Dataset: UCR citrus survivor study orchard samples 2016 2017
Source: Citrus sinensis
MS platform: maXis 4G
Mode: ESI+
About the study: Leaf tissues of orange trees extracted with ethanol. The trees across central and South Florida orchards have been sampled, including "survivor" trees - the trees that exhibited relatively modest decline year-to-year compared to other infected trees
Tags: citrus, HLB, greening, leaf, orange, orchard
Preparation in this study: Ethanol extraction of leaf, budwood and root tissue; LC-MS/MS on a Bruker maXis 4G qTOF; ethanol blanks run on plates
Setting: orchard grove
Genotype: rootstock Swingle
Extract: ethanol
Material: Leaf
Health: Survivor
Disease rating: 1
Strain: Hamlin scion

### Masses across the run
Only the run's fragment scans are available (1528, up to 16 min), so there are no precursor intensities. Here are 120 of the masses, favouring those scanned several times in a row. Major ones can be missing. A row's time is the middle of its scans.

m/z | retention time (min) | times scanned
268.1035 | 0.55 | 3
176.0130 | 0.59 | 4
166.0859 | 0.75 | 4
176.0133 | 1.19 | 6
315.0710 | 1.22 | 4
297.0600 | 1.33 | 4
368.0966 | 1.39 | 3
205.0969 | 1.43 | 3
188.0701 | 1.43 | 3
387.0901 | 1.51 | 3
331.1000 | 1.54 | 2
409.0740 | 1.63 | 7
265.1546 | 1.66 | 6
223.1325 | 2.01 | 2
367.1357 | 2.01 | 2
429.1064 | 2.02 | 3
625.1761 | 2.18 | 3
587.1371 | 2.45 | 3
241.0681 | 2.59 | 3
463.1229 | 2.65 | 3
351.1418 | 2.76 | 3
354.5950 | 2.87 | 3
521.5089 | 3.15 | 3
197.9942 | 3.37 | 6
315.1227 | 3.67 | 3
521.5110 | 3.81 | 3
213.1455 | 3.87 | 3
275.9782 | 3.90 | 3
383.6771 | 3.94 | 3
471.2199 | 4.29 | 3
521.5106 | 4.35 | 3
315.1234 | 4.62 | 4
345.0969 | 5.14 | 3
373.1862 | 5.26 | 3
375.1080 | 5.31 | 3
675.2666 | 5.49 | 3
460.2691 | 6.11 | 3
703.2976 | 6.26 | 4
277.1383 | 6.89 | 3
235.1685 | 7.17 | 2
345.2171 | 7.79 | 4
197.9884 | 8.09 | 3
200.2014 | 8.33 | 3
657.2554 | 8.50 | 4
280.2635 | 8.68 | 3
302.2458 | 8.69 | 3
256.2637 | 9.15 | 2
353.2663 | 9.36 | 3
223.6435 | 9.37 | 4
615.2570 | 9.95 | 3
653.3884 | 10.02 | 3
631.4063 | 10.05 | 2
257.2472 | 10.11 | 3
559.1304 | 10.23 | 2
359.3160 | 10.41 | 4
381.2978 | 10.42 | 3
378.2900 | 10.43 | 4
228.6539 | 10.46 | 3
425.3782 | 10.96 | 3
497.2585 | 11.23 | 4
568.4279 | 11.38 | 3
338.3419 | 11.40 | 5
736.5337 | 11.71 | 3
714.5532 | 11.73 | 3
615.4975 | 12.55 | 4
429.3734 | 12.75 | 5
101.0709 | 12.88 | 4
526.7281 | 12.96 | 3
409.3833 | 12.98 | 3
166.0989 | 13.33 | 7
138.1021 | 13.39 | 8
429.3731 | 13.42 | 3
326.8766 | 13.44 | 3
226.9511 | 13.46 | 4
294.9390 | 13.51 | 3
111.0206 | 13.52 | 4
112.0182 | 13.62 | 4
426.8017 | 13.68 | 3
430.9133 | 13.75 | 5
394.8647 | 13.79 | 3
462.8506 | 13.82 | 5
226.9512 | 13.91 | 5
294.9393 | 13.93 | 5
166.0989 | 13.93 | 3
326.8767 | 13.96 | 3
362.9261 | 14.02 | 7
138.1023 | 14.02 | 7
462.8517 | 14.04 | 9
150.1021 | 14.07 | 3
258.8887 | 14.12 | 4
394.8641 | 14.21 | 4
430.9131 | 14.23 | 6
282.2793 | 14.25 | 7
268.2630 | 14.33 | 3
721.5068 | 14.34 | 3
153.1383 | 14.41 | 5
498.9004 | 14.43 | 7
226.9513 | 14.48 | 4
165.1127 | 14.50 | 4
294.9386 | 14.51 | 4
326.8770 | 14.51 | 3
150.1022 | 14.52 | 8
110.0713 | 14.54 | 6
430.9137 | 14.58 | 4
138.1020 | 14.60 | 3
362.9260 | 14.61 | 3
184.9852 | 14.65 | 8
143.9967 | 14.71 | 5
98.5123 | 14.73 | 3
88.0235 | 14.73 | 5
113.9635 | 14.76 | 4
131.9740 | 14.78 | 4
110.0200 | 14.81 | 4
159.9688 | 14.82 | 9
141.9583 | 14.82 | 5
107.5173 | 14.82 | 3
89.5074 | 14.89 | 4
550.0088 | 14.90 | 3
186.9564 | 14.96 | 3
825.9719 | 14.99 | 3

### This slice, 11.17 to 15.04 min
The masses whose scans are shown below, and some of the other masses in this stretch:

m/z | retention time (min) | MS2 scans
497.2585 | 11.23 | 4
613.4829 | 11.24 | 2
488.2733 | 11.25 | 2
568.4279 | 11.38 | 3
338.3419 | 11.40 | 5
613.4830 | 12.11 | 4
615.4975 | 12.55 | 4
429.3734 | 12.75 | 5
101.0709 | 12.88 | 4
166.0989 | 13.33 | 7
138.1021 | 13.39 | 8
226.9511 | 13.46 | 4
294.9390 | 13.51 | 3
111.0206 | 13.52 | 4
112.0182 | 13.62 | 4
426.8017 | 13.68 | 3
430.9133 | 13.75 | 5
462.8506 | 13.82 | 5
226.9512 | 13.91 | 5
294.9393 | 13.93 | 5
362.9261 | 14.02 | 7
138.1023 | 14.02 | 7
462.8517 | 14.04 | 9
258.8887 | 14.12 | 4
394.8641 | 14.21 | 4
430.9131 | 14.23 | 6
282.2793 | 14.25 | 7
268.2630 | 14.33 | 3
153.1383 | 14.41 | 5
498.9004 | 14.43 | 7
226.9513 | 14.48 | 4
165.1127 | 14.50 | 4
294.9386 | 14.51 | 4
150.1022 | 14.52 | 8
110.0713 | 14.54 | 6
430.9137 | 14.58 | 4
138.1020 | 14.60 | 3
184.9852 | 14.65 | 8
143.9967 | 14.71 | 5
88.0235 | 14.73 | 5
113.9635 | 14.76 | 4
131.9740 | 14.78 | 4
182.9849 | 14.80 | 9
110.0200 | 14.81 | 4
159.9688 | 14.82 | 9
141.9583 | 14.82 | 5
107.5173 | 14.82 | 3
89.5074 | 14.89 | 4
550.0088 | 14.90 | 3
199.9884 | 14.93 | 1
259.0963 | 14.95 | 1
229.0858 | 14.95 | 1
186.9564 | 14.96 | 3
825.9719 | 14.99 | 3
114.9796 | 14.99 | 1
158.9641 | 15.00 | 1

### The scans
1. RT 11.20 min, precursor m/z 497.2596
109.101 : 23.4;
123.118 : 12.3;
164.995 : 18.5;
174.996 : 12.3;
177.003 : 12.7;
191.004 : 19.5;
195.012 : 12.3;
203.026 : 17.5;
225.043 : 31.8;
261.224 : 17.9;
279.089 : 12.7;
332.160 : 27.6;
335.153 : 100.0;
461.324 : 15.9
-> Low-mass fragments fit 123.118 C9H15+.

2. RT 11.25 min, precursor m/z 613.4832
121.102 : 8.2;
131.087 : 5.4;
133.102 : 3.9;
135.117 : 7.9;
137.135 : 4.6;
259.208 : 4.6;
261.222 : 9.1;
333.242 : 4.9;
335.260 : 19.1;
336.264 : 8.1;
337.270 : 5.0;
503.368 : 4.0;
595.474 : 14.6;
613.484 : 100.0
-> The ion is C39H65O5+. (p = 0.98). Likely class: Glycerolipids.
Peak assignments:
  121.102 C9H13+
  133.102 C10H13+
  135.117 C10H15+
  261.222 C18H29O+
  333.242 C21H33O3+
  335.260 C21H35O3+
  337.270 C21H37O3+
  503.368 C31H51O5+
  595.474 C39H63O4+
  613.484 precursor

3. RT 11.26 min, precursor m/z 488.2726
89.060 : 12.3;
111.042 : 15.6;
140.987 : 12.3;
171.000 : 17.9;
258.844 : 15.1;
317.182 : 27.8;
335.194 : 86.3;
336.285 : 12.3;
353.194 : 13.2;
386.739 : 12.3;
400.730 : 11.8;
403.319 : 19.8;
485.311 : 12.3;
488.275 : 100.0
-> Low-mass fragments fit 89.060 C4H9O2+. Candidate ion formulas, none certain: C22H44NNaO7P+, score 0.15.

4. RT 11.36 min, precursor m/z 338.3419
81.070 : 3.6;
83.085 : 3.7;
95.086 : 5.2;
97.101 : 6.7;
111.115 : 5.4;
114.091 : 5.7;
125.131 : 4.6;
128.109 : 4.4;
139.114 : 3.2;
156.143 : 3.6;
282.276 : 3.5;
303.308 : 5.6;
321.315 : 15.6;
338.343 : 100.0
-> A weak lead: FA 22:1 amide, C22H43NO, [M+H]+. (p = 0.59).
Peak assignments:
  81.070 C6H9+
  83.085 C6H11+
  95.086 C7H11+
  97.101 C7H13+
  114.091 C6H12NO+
  125.131 C9H17+
  282.276 C18H36NO+
  321.315 C22H41O+
  338.343 precursor

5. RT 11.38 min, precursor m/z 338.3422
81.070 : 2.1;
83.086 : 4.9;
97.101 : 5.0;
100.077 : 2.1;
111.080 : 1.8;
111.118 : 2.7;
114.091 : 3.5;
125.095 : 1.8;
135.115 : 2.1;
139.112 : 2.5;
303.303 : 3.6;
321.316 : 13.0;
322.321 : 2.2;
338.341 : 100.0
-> FA 22:1 amide, C22H43NO, [M+H]+ (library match). Class: fatty acid amide.
Peak assignments:
  81.070 C6H9+
  83.086 C6H11+
  97.101 C7H13+
  100.077 C5H10NO+
  111.080 C7H11O+
  111.118 C8H15+
  114.091 C6H12NO+
  125.095 C8H13O+
  135.115 C10H15+
  139.112 C9H15O+
  303.303 C22H39+
  321.316 C22H41O+
  338.341 precursor

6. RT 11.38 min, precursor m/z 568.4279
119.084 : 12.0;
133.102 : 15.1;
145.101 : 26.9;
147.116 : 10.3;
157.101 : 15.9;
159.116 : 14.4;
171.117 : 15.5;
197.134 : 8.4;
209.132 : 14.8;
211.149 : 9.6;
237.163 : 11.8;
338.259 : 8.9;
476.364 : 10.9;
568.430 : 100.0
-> Low-mass fragments fit 171.117 C13H15+, 157.101 C12H13+, 145.101 C11H13+, 133.102 C10H13+.

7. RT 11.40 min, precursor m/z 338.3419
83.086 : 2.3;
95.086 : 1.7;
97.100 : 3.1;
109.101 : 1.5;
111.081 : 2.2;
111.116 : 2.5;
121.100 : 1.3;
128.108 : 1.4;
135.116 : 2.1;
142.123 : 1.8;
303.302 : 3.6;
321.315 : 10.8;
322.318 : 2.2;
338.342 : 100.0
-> [M+H]+ of FA 22:1 amide, C22H43NO; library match, given at the level the spectrum supports. The chain is known only by its carbons and double bonds. (fatty acid amide).
Peak assignments:
  83.086 C6H11+
  95.086 C7H11+
  97.100 C7H13+
  109.101 C8H13+
  111.081 C7H11O+
  111.116 C8H15+
  121.100 C9H13+
  128.108 C7H14NO+
  135.116 C10H15+
  142.123 C8H16NO+
  303.302 C22H39+
  321.315 C22H41O+
  338.342 precursor

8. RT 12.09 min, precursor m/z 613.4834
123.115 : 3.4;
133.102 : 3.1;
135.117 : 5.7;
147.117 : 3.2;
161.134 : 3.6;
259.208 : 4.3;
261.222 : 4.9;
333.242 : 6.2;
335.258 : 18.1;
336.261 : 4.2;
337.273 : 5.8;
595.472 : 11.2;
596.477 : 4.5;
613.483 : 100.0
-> Likely formula C39H64O5 ([M+H]+, ion C39H65O5+). (p = 0.93). Likely class: Glycerolipids.
Peak assignments:
  123.115 C9H15+
  133.102 C10H13+
  135.117 C10H15+
  147.117 C11H15+
  261.222 C18H29O+
  333.242 C21H33O3+
  335.258 C21H35O3+
  337.273 C21H37O3+
  595.472 C39H63O4+
  613.483 precursor

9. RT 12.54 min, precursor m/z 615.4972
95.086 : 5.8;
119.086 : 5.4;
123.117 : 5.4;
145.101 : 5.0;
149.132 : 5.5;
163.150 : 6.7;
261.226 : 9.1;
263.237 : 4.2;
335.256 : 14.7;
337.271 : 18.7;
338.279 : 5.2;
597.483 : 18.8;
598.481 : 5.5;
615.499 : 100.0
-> Best ion formula, uncertain: C39H67O5+.
Peak assignments:
  95.086 C7H11+
  119.086 C9H11+
  123.117 C9H15+
  145.101 C11H13+
  149.132 C11H17+
  263.237 C18H31O+
  335.256 C21H35O3+
  337.271 C21H37O3+
  597.483 C39H65O4+
  615.499 precursor

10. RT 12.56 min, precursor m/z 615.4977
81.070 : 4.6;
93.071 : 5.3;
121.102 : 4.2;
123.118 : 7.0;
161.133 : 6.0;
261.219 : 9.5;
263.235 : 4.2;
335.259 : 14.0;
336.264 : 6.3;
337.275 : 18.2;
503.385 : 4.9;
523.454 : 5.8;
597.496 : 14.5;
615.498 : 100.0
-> Best ion formula, uncertain: C39H67O5+.
Peak assignments:
  81.070 C6H9+
  121.102 C9H13+
  123.118 C9H15+
  161.133 C12H17+
  261.219 C18H29O+
  263.235 C18H31O+
  335.259 C21H35O3+
  337.275 C21H37O3+
  523.454 C36H59O2+
  615.498 precursor

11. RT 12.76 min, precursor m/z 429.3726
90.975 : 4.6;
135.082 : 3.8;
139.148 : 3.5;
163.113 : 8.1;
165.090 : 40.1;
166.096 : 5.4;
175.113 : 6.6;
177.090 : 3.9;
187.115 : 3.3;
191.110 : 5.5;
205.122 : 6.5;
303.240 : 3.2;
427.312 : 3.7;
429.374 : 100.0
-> The ion is C29H49O2+. (p = 0.99).
Peak assignments:
  139.148 C10H19+
  163.113 C11H15O+
  165.090 C10H13O2+
  177.090 C11H13O2+
  205.122 C13H17O2+
  429.374 precursor

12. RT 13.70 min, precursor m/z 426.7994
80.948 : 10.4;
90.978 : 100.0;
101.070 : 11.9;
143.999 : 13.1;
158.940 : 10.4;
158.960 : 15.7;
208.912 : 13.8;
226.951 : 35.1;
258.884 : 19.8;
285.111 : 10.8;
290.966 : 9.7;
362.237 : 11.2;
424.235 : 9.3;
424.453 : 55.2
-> Low-mass fragments fit 101.070 C4H9N2O+.

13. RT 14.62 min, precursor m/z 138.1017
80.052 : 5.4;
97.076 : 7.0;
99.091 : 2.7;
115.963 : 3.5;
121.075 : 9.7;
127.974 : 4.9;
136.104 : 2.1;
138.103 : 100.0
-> The ion is C7H12N3+. (p = 0.98).
Peak assignments:
  97.076 C5H9N2+
  99.091 C5H11N2+
  121.075 C7H9N2+
  138.103 precursor

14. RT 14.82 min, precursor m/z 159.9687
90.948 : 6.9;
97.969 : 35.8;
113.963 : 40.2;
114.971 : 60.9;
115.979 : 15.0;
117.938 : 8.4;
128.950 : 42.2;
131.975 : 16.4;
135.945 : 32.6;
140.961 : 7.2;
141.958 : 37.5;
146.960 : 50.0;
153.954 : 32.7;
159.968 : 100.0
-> Reads as inorganic or metal-containing ion. (p = 0.80)

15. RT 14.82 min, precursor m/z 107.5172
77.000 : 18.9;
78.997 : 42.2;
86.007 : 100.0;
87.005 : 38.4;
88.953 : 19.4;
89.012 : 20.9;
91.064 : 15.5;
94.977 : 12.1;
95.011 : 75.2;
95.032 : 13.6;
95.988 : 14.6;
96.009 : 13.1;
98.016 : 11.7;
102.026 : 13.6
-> Unknown.

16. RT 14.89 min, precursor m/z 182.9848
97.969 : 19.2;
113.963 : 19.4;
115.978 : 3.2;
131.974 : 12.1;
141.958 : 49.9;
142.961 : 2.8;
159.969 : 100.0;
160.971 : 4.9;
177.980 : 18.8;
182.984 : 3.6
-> Reads as inorganic or metal-containing ion. (p = 0.80)

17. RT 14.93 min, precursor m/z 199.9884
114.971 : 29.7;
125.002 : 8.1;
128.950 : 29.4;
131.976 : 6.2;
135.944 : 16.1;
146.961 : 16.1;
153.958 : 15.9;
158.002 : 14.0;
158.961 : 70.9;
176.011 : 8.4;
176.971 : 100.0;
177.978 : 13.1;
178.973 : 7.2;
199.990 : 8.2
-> Reads as inorganic or metal-containing ion. (p = 0.80)

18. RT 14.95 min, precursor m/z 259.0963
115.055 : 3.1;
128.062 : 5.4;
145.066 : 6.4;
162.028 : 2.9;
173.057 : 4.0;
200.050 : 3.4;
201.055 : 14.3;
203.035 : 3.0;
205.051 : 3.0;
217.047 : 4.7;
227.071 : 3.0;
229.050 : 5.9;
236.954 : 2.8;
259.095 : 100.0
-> The ion is C15H15O4+.

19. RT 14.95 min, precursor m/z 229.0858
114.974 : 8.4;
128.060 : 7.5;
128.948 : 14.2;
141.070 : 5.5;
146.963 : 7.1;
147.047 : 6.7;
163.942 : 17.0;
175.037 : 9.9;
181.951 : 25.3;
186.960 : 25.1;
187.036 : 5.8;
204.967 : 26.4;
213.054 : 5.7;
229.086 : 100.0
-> The ion is C14H13O3+. A better scan would help confirm this. Some main peaks are unassigned, so the spectrum may be mixed.

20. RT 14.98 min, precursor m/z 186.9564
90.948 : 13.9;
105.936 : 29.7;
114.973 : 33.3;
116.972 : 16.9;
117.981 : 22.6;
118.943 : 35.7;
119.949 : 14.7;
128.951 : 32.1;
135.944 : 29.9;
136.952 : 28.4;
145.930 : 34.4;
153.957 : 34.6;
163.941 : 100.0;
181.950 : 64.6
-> Reads as inorganic or metal-containing ion. (p = 0.80)

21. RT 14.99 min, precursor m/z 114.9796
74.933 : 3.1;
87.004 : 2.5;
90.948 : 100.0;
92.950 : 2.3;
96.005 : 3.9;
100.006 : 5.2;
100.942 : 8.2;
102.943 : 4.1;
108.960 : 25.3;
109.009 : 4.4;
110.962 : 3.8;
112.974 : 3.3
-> Reads as inorganic or metal-containing ion. (p = 0.80)

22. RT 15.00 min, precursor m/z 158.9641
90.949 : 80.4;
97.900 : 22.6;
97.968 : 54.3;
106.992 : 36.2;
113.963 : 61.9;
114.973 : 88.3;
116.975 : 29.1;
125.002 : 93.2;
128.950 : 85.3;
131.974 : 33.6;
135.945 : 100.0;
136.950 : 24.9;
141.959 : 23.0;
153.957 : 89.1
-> Reads as salt cluster ion. A better scan would help confirm this. (p = 0.75)

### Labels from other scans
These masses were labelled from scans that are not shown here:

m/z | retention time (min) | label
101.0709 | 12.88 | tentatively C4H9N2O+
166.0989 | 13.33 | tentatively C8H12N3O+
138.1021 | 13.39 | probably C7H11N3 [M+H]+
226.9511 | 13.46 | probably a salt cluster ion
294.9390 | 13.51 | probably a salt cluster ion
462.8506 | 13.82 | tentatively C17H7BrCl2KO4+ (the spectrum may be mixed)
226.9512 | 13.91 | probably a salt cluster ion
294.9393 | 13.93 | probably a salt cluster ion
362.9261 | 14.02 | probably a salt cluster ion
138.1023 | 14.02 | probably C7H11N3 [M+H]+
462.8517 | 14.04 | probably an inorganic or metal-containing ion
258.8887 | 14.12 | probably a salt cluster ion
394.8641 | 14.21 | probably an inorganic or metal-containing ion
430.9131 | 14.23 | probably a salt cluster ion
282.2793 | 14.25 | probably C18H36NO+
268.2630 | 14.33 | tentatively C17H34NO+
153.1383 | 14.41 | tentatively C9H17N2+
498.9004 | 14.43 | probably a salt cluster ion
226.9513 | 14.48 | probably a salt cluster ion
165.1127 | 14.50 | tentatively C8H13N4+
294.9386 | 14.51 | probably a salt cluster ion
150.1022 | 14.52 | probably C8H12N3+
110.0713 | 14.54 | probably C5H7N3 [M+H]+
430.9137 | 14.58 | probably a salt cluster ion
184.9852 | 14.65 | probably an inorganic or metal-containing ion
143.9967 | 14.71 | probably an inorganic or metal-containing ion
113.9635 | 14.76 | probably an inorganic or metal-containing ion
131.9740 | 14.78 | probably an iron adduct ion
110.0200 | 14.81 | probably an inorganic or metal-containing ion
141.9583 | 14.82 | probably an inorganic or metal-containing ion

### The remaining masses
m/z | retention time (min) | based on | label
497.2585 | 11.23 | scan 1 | no label
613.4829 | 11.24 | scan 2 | C39H65O5+
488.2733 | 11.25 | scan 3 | no label
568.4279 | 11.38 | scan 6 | no label
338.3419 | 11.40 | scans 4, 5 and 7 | putatively FA 22:1 amide, C22H43NO [M+H]+, usually a lab contaminant
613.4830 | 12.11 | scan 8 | probably C39H64O5 [M+H]+
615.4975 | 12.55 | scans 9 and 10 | tentatively C39H67O5+
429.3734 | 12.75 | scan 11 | C29H49O2+
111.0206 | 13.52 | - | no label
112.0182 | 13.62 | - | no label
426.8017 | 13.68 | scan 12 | no label
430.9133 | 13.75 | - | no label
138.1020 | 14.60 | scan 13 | C7H12N3+
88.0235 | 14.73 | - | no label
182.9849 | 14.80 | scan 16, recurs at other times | probably an inorganic or metal-containing ion (perhaps background, or a peak's tail)
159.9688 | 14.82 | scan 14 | probably an inorganic or metal-containing ion
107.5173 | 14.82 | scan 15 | no label
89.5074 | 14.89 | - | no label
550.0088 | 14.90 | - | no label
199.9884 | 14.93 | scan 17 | probably an inorganic or metal-containing ion
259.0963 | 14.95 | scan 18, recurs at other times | probably C15H15O4+ (perhaps background, or a peak's tail)
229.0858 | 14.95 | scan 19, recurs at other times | probably C14H13O3+ (the spectrum may be mixed) (perhaps background, or a peak's tail)
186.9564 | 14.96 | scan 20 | probably an inorganic or metal-containing ion
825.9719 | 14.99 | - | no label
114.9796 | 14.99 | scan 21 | probably an inorganic or metal-containing ion
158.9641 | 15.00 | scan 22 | probably a salt cluster ion